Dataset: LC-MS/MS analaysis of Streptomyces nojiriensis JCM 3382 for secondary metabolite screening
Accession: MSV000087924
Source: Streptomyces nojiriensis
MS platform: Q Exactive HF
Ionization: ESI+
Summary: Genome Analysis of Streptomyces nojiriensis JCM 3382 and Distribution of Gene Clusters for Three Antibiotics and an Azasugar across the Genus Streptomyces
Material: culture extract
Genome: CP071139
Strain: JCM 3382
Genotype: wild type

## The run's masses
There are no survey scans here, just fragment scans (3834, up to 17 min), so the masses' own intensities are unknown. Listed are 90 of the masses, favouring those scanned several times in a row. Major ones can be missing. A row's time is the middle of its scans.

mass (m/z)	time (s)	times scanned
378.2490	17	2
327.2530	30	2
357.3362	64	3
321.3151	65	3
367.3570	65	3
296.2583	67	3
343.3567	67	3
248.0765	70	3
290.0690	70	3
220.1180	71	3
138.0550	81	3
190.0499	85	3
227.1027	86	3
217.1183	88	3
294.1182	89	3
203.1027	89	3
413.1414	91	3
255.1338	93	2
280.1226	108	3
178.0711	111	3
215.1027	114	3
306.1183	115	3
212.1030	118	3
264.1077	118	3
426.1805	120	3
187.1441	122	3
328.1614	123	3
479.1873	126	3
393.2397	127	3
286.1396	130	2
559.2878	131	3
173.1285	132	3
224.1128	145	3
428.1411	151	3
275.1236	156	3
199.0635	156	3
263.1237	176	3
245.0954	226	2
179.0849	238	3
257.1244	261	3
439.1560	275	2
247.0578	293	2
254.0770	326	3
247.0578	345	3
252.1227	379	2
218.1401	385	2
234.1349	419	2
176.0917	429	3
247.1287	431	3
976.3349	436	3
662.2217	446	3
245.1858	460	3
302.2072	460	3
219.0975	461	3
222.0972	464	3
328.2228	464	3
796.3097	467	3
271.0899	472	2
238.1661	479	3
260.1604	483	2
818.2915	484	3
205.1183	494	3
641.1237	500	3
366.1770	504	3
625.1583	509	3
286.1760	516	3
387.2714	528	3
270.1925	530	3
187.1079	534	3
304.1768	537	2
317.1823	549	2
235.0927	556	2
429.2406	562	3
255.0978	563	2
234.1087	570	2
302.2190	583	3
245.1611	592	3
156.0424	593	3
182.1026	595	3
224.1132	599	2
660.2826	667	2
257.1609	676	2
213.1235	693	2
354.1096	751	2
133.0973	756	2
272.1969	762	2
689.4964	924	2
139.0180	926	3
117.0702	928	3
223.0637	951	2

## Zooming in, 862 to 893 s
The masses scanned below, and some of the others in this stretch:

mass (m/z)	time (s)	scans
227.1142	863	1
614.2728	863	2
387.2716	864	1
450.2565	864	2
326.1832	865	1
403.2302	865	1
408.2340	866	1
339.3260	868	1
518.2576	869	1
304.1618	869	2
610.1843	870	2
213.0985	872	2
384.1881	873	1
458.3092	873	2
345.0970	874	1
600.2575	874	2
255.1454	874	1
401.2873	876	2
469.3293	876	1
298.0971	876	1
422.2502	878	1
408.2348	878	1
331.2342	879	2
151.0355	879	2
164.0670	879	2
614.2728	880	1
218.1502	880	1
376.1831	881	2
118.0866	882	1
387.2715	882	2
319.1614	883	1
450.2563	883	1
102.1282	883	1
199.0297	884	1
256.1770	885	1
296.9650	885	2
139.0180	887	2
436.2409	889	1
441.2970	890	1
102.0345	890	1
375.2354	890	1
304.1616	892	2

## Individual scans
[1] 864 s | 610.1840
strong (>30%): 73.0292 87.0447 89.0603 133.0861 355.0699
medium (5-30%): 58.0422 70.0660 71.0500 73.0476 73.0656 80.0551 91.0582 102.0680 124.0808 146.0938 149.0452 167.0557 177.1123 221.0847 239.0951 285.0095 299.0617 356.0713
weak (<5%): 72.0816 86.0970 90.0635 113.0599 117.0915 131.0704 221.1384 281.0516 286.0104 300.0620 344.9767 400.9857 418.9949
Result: Small ions: 149.0452 C5H9O5+, 133.0861 C6H13O3+, 89.0603 C4H9O2+, 87.0447 C4H7O2+. Commonly read as 133.0861 (polyethylene glycol unit), 89.0603 (polyethylene glycol unit), though other structures fit. No formula scored well. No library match.

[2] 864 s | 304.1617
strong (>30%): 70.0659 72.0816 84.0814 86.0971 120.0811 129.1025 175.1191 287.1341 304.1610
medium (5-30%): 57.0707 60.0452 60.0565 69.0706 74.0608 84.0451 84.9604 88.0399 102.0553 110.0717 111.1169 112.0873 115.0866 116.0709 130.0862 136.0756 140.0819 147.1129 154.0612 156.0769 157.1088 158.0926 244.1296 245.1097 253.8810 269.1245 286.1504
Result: Ion C11H22N5O5+, likely [M+H]+ of C11H21N5O5; structure open. Estimated probability 0.74. Likely class: Carboxylic acids and derivatives.
Peak formulas, by exact mass: m/z 57.0707 C4H9+ | m/z 60.0452 C2H6NO+ | m/z 69.0706 C5H9+ | m/z 70.0659 C4H8N+ | m/z 72.0816 C4H10N+ | m/z 74.0608 C3H8NO+ | m/z 84.0451 C4H6NO+ | m/z 84.0814 C5H10N+ | m/z 86.0971 C5H12N+ | m/z 88.0399 C3H6NO2+ | m/z 102.0553 C4H8NO2+ | m/z 110.0717 C5H8N3+ | m/z 111.1169 C8H15+ | m/z 112.0873 C5H10N3+ | m/z 115.0866 C5H11N2O+ | m/z 116.0709 C5H10NO2+ | m/z 120.0811 C8H10N+ | m/z 129.1025 C6H13N2O+ | m/z 130.0862 C6H12NO2+ | m/z 136.0756 C8H10NO+ | m/z 140.0819 C6H10N3O+ | m/z 147.1129 C6H15N2O2+ | m/z 154.0612 C6H8N3O2+ | m/z 156.0769 C6H10N3O2+ | m/z 157.1088 C6H13N4O+ | m/z 158.0926 C6H12N3O2+ | m/z 175.1191 C6H15N4O2+ | m/z 244.1296 C10H18N3O4+ loss of CH4N2O | m/z 269.1245 C11H17N4O4+ loss of H2O + NH3 | m/z 304.1610 C11H22N5O5+ precursor

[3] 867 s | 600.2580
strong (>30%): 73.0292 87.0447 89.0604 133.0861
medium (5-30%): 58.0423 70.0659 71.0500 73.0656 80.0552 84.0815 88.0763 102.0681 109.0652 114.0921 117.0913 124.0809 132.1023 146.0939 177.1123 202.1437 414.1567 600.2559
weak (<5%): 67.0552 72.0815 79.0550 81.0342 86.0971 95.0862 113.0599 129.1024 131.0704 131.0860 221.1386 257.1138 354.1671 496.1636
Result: Small ions: 133.0861 C6H13O3+, 132.1023 C6H14NO2+, 117.0913 C6H13O2+, 114.0921 C6H12NO+, 109.0652 C7H9O+, 89.0604 C4H9O2+, 88.0763 C4H10NO+, 87.0447 C4H7O2+. Commonly read as 133.0861 (polyethylene glycol unit), 89.0604 (polyethylene glycol unit), though other structures fit. No formula scored well. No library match.

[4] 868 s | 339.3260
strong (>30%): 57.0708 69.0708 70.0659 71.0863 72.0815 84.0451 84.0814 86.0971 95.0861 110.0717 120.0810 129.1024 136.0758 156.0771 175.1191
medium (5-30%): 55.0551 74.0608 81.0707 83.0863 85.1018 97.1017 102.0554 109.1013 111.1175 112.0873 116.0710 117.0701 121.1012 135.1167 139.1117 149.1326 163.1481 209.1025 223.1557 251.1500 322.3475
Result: Small ions: 139.1117 C9H15O+, 136.0758 C8H10NO+, 129.1024 C6H13N2O+, 121.1012 C9H13+, 120.0810 C8H10N+, 117.0701 C9H9+, 116.0710 C5H10NO2+, 112.0873 C5H10N3+, 111.1175 C8H15+, 110.0717 C5H8N3+, 109.1013 C8H13+, 102.0554 C4H8NO2+, 97.1017 C7H13+, 95.0861 C7H11+, 86.0971 C5H12N+, 85.1018 C6H13+, 84.0814 C5H10N+, 84.0451 C4H6NO+. Commonly read as 136.0758 (tyrosine immonium), 120.0810 (phenylalanine immonium), 110.0717 (histidine immonium), though other structures fit. No formula scored well. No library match.

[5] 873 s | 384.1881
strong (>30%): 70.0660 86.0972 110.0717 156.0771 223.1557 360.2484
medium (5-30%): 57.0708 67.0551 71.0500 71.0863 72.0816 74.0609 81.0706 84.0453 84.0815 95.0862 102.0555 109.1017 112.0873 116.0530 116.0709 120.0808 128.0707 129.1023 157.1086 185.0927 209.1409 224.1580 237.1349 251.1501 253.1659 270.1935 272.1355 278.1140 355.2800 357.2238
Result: Small ions: 157.1086 C6H13N4O+, 156.0771 C6H10N3O2+, 129.1023 C6H13N2O+, 128.0707 C6H10NO2+, 120.0808 C8H10N+, 116.0709 C5H10NO2+, 112.0873 C5H10N3+, 110.0717 C5H8N3+, 109.1017 C8H13+, 102.0555 C4H8NO2+, 95.0862 C7H11+. Commonly read as 120.0808 (phenylalanine immonium), 110.0717 (histidine immonium), though other structures fit. No formula scored well. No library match.

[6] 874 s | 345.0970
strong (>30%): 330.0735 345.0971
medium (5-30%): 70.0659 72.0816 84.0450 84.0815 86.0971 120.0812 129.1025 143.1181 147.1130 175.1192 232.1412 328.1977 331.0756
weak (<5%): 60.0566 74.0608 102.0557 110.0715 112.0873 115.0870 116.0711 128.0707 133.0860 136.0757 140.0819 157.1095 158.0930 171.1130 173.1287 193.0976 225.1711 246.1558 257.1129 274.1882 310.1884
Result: Small ions: 173.1287 C8H17N2O2+, 171.1130 C8H15N2O2+, 158.0930 C6H12N3O2+, 147.1130 C6H15N2O2+, 143.1181 C7H15N2O+, 129.1025 C6H13N2O+, 128.0707 C6H10NO2+, 120.0812 C8H10N+, 116.0711 C5H10NO2+, 115.0870 C5H11N2O+, 112.0873 C5H10N3+, 110.0715 C5H8N3+, 102.0557 C4H8NO2+, 86.0971 C5H12N+, 84.0815 C5H10N+, 84.0450 C4H6NO+. Commonly read as 86.0971 (leucine or isoleucine immonium), 84.0815 (lysine or pipecolate immonium), though other structures fit. No formula scored well. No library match.

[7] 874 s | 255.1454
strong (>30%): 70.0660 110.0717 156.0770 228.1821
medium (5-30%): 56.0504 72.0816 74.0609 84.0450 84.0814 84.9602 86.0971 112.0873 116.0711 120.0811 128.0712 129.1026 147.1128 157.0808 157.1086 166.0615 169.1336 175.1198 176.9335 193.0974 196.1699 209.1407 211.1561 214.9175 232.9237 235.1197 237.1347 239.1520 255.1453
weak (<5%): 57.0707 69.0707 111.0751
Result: Ion C11H19N4O3+, likely [M+H]+ of C11H18N4O3; structure open. Estimated probability 0.98. Likely class: Carboxylic acids and derivatives.
Peak formulas, by exact mass: m/z 56.0504 C3H6N+ | m/z 57.0707 C4H9+ | m/z 69.0707 C5H9+ | m/z 70.0660 C4H8N+ | m/z 72.0816 C4H10N+ | m/z 74.0609 C3H8NO+ | m/z 84.0450 C4H6NO+ | m/z 84.0814 C5H10N+ | m/z 86.0971 C5H12N+ | m/z 110.0717 C5H8N3+ | m/z 112.0873 C5H10N3+ | m/z 116.0711 C5H10NO2+ | m/z 120.0811 C8H10N+ | m/z 128.0712 C6H10NO2+ | m/z 129.1026 C6H13N2O+ | m/z 147.1128 C6H15N2O2+ | m/z 156.0770 C6H10N3O2+ loss of C5H9NO | m/z 157.1086 C6H13N4O+ loss of C5H6O2 | m/z 166.0615 C7H8N3O2+ loss of C4H11NO | m/z 169.1336 C9H17N2O+ loss of C2H2N2O2 | m/z 175.1198 C6H15N4O2+ loss of C5H4O | m/z 193.0974 C10H13N2O2+ loss of CH6N2O | m/z 209.1407 C10H17N4O+ loss of CH2O2 | m/z 211.1561 C10H19N4O+ loss of CO2 | m/z 237.1347 C11H17N4O2+ loss of H2O | m/z 255.1453 C11H19N4O3+ precursor

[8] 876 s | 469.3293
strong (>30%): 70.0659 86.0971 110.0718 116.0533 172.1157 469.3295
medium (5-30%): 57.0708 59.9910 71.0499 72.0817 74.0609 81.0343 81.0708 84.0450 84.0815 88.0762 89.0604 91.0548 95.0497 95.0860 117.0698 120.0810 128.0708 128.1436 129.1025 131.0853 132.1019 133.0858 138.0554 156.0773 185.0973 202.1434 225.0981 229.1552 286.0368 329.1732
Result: Small ions: 156.0773 C6H10N3O2+, 138.0554 C7H8NO2+, 132.1019 C6H14NO2+, 129.1025 C6H13N2O+, 128.1436 C8H18N+, 128.0708 C6H10NO2+, 120.0810 C8H10N+, 117.0698 C9H9+, 110.0718 C5H8N3+, 95.0860 C7H11+, 95.0497 C6H7O+, 91.0548 C7H7+, 88.0762 C4H10NO+, 86.0971 C5H12N+, 84.0450 C4H6NO+. Commonly read as 110.0718 (histidine immonium), 86.0971 (leucine or isoleucine immonium), though other structures fit. No formula scored well. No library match.

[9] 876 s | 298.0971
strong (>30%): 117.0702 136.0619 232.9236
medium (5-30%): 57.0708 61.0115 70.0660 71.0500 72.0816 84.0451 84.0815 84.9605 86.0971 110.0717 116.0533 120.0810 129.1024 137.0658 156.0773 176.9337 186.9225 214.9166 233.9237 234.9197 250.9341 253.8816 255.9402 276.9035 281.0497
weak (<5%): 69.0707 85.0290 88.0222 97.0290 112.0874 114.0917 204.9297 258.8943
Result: Tentatively 5'-methylthioadenosine, CSCC1OC(n2cnc3c(N)ncnc32)C(O)C1O or a related isomer (C11H15N5O3S, [M+H]+). Estimated probability 0.56.
Candidates for C11H15N5O3S [M+H]+, with the chance of each: 35% 5'-methylthioadenosine, CSCC1OC(n2cnc3c(N)ncnc32)C(O)C1O | 65% other
Peak formulas, by exact mass: m/z 57.0708 C4H9+ | m/z 61.0115 C2H5S+ | m/z 69.0707 C5H9+ | m/z 70.0660 C4H8N+ | m/z 71.0500 C4H7O+ | m/z 72.0816 C4H10N+ | m/z 84.0451 C4H6NO+ | m/z 84.0815 C5H10N+ | m/z 85.0290 C4H5O2+ | m/z 86.0971 C5H12N+ | m/z 88.0222 C3H6NS+ | m/z 97.0290 C5H5O2+ | m/z 110.0717 C5H8N3+ | m/z 112.0874 C5H10N3+ | m/z 114.0917 C6H12NO+ | m/z 116.0533 C5H10NS+ | m/z 120.0810 C8H10N+ | m/z 129.1024 C6H13N2O+ | m/z 136.0619 C5H6N5+ | m/z 156.0773 C6H10N3O2+

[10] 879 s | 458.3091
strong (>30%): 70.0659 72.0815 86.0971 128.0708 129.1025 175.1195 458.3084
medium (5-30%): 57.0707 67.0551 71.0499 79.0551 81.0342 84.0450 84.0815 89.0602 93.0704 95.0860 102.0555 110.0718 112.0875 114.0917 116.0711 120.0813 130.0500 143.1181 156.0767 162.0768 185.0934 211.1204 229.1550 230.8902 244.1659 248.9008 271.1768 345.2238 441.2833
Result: Losses from the precursor: NH3 to 441.2833. Small ions: 162.0768 C6H12NO4+, 143.1181 C7H15N2O+, 130.0500 C5H8NO3+, 129.1025 C6H13N2O+, 128.0708 C6H10NO2+, 120.0813 C8H10N+, 116.0711 C5H10NO2+, 114.0917 C6H12NO+, 112.0875 C5H10N3+, 110.0718 C5H8N3+, 102.0555 C4H8NO2+, 95.0860 C7H11+, 93.0704 C7H9+, 89.0602 C4H9O2+, 86.0971 C5H12N+, 84.0450 C4H6NO+. Commonly read as 110.0718 (histidine immonium), 86.0971 (leucine or isoleucine immonium), though other structures fit. No formula scored well. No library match.

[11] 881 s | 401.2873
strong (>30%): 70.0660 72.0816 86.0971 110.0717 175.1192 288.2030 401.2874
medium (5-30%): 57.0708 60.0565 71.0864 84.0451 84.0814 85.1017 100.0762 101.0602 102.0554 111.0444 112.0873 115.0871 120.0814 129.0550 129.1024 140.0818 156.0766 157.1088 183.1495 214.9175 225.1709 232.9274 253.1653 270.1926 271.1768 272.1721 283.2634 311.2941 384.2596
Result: Ion C18H37N6O4+, likely [M+H]+ of C18H36N6O4; structure open. Estimated probability 0.99. Likely class: Polypeptides.
Candidates for C18H36N6O4 [M+H]+, with the chance of each: 7% Arg-Ile-Ile, CCC(C)C(NC(=O)C(NC(=O)C(N)CCCN=C(N)N)C(C)CC)C(=O)O | 4% Arg-Leu-Ile, CCC(C)C(NC(=O)C(CC(C)C)NC(=O)C(N)CCCN=C(N)N)C(=O)O | 3% Arg-Ile-Leu, CCC(C)C(NC(=O)C(N)CCCN=C(N)N)C(=O)NC(CC(C)C)C(=O)O | 86% other
Peak formulas, by exact mass: m/z 57.0708 C4H9+ | m/z 70.0660 C4H8N+ | m/z 71.0864 C5H11+ | m/z 72.0816 C4H10N+ | m/z 84.0451 C4H6NO+ | m/z 84.0814 C5H10N+ | m/z 85.1017 C6H13+ | m/z 86.0971 C5H12N+ | m/z 100.0762 C5H10NO+ | m/z 101.0602 C5H9O2+ | m/z 102.0554 C4H8NO2+ | m/z 110.0717 C5H8N3+ | m/z 111.0444 C6H7O2+ | m/z 112.0873 C5H10N3+ | m/z 115.0871 C5H11N2O+ | m/z 120.0814 C8H10N+ | m/z 129.0550 C6H9O3+ | m/z 129.1024 C6H13N2O+ | m/z 140.0818 C6H10N3O+ | m/z 156.0766 C6H10N3O2+ | m/z 157.1088 C6H13N4O+ | m/z 175.1192 C6H15N4O2+ | m/z 183.1495 C10H19N2O+ | m/z 225.1709 C11H21N4O+ | m/z 270.1926 C12H24N5O2+ | m/z 271.1768 C12H23N4O3+ | m/z 272.1721 C11H22N5O3+ | m/z 288.2030 C12H26N5O3+ | m/z 401.2874 C18H37N6O4+ precursor

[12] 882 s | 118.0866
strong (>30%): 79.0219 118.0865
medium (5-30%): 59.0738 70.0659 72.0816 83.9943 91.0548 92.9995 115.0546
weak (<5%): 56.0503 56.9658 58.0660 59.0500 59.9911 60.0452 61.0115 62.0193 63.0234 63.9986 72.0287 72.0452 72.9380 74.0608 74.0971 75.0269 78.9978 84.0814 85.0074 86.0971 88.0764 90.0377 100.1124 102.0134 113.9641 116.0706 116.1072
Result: Tentative composition C5H12NO2+.

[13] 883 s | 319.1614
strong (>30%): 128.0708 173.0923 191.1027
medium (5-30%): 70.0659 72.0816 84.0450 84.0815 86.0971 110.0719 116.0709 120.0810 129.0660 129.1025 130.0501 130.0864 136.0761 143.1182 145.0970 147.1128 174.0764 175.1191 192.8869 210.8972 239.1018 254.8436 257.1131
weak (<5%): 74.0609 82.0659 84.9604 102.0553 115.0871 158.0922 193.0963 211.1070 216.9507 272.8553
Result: Tentatively NC(=O)C(N)CCC(=O)NC(CCCC(N)C(=O)O)C(=O)O or a related isomer (C12H22N4O6, [M+H]+). Estimated probability 0.51. Likely class: Carboxylic acids and derivatives.
Candidates for C12H22N4O6 [M+H]+, with the chance of each: 34% NC(=O)C(N)CCC(=O)NC(CCCC(N)C(=O)O)C(=O)O | 7% glutamyl-meso-diaminopimelic acid, NC(=O)CCC(N)C(=O)NC(CCCC(N)C(=O)O)C(=O)O | 59% other
Peak formulas, by exact mass: m/z 70.0659 C4H8N+ | m/z 72.0816 C4H10N+ | m/z 74.0609 C3H8NO+ | m/z 84.0450 C4H6NO+ | m/z 84.0815 C5H10N+ | m/z 86.0971 C5H12N+ | m/z 110.0719 C5H8N3+ | m/z 116.0709 C5H10NO2+ | m/z 120.0810 C8H10N+ | m/z 128.0708 C6H10NO2+ | m/z 129.0660 C5H9N2O2+ | m/z 129.1025 C6H13N2O+ | m/z 130.0501 C5H8NO3+ | m/z 130.0864 C6H12NO2+ | m/z 136.0761 C8H10NO+ | m/z 143.1182 C7H15N2O+ | m/z 145.0970 C6H13N2O2+ | m/z 147.1128 C6H15N2O2+ | m/z 158.0922 C6H12N3O2+ | m/z 173.0923 C7H13N2O3+ | m/z 174.0764 C7H12NO4+ | m/z 175.1191 C6H15N4O2+ | m/z 191.1027 C7H15N2O4+ | m/z 257.1131 C11H17N2O5+ loss of CH6N2O

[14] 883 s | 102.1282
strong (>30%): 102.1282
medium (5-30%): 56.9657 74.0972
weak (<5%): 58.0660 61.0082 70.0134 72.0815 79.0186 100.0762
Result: Losses from the precursor: C2H4 to 74.0972. No formula scored well. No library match.

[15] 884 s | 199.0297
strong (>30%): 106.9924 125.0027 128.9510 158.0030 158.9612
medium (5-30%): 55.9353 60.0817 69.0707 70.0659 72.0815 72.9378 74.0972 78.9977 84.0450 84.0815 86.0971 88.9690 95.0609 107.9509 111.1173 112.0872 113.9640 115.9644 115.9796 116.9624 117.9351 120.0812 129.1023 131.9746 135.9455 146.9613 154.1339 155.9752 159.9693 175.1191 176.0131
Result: Small ions: 95.0609 C5H7N2+, 84.0450 C4H6NO+. Commonly read as 84.0450 (glutamate or glutamine fragment), though other structures fit. No formula scored well. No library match.

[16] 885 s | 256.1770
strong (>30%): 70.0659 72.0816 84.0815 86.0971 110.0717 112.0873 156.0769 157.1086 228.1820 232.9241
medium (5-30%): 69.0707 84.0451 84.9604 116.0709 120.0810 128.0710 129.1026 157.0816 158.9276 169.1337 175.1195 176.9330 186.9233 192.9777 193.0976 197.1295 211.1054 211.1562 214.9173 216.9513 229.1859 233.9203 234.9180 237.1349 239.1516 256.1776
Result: Tentative composition C11H22N5O2+. This spectrum alone may not be enough to confirm it. Estimated probability 0.60.
Candidates for C11H21N5O2 [M+H]+, with the chance of each: 18% NC(N)=NCCCCNC(=O)C1CCCN1C=O | 82% other
Peak formulas, by exact mass: m/z 69.0707 C5H9+ | m/z 70.0659 C4H8N+ | m/z 72.0816 C4H10N+ | m/z 84.0451 C4H6NO+ | m/z 84.0815 C5H10N+ | m/z 86.0971 C5H12N+ | m/z 110.0717 C5H8N3+ | m/z 112.0873 C5H10N3+ | m/z 116.0709 C5H10NO2+ | m/z 120.0810 C8H10N+ | m/z 128.0710 C6H10NO2+ | m/z 129.1026 C6H13N2O+ | m/z 156.0769 C6H10N3O2+ | m/z 157.1086 C6H13N4O+ loss of C5H9NO | m/z 169.1337 C9H17N2O+ loss of C2H5N3O | m/z 175.1195 C6H15N4O2+ loss of C5H7N | m/z 197.1295 C10H17N2O2+ loss of CH5N3 | m/z 211.1562 C10H19N4O+ loss of CH3NO | m/z 228.1820 C10H22N5O+ loss of CO | m/z 239.1516 C11H19N4O2+ loss of NH3 | m/z 256.1776 C11H22N5O2+ precursor

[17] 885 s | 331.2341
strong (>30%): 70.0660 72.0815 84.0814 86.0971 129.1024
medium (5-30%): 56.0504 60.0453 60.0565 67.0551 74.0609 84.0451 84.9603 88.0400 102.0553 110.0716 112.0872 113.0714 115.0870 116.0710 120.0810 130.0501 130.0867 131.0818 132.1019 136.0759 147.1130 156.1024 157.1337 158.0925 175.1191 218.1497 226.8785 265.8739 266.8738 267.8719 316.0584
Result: Tentatively alanylisoleucyllysine, CCC(C)C(NC(=O)C(C)N)C(=O)NC(CCCCN)C(=O)O or a related isomer (C15H30N4O4, [M+H]+). Estimated probability 0.51. Likely class: Polypeptides.
Candidates for C15H30N4O4 [M+H]+, with the chance of each: 8% alanylisoleucyllysine, CCC(C)C(NC(=O)C(C)N)C(=O)NC(CCCCN)C(=O)O | 6% alanylleucyllysine, CC(C)CC(NC(=O)C(C)N)C(=O)NC(CCCCN)C(=O)O | 86% other
Peak formulas, by exact mass: m/z 56.0504 C3H6N+ | m/z 60.0453 C2H6NO+ | m/z 67.0551 C5H7+ | m/z 70.0660 C4H8N+ | m/z 72.0815 C4H10N+ | m/z 74.0609 C3H8NO+ | m/z 84.0451 C4H6NO+ | m/z 84.0814 C5H10N+ | m/z 86.0971 C5H12N+ | m/z 88.0400 C3H6NO2+ | m/z 102.0553 C4H8NO2+ | m/z 110.0716 C5H8N3+ | m/z 112.0872 C5H10N3+ | m/z 113.0714 C5H9N2O+ | m/z 115.0870 C5H11N2O+ | m/z 116.0710 C5H10NO2+ | m/z 120.0810 C8H10N+ | m/z 129.1024 C6H13N2O+ | m/z 130.0501 C5H8NO3+ | m/z 130.0867 C6H12NO2+ | m/z 131.0818 C5H11N2O2+ | m/z 132.1019 C6H14NO2+ | m/z 136.0759 C8H10NO+ | m/z 147.1130 C6H15N2O2+ | m/z 156.1024 C8H14NO2+ | m/z 157.1337 C8H17N2O+ | m/z 158.0925 C6H12N3O2+ | m/z 175.1191 C6H15N4O2+ | m/z 218.1497 C9H20N3O3+

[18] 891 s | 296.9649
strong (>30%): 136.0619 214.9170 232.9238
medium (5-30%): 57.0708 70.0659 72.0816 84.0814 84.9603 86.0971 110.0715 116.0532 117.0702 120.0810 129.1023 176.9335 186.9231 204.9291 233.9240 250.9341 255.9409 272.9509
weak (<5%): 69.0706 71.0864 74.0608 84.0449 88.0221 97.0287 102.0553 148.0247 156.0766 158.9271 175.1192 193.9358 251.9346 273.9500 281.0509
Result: Small ions: 86.0971 C5H12N+, 84.0814 C5H10N+. Commonly read as 86.0971 (leucine or isoleucine immonium), though other structures fit. No formula scored well. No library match.

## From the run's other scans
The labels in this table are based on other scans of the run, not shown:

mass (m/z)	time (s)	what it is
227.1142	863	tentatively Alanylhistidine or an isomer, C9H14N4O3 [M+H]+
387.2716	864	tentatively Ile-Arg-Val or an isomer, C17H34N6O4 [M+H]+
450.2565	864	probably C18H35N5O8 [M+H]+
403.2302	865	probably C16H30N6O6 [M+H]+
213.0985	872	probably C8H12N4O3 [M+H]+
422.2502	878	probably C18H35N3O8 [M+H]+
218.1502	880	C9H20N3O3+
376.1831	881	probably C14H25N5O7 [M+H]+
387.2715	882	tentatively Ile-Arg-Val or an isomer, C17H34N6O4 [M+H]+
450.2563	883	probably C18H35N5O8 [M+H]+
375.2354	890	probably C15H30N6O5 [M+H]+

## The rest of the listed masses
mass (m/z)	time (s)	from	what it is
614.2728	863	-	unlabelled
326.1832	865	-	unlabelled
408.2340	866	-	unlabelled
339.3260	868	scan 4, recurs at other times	unlabelled (perhaps background, or a peak's tail)
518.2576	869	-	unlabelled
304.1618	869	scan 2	probably C11H21N5O5 [M+H]+
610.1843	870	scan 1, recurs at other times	unlabelled (perhaps background, or a peak's tail)
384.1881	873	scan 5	unlabelled
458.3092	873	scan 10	unlabelled
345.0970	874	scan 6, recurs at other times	unlabelled (perhaps background, or a peak's tail)
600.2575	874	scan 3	unlabelled
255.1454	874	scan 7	probably C11H18N4O3 [M+H]+
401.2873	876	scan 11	probably C18H36N6O4 [M+H]+
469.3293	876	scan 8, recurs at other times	unlabelled (perhaps background, or a peak's tail)
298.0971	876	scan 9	tentatively 5'-methylthioadenosine or an isomer, C11H15N5O3S [M+H]+
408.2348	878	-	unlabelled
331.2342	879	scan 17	tentatively alanylisoleucyllysine or an isomer, C15H30N4O4 [M+H]+
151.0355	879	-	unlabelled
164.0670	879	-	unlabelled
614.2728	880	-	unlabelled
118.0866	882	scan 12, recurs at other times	tentatively C5H12NO2+ (perhaps background, or a peak's tail)
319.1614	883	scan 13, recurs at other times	tentatively NC(=O)C(N)CCC(=O)NC(CCCC(N)C(=O)O)C(=O)O or an isomer, C12H22N4O6 [M+H]+ (perhaps background, or a peak's tail)
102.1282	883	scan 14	unlabelled
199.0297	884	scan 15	unlabelled
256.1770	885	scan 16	tentatively C11H22N5O2+
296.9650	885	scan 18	unlabelled
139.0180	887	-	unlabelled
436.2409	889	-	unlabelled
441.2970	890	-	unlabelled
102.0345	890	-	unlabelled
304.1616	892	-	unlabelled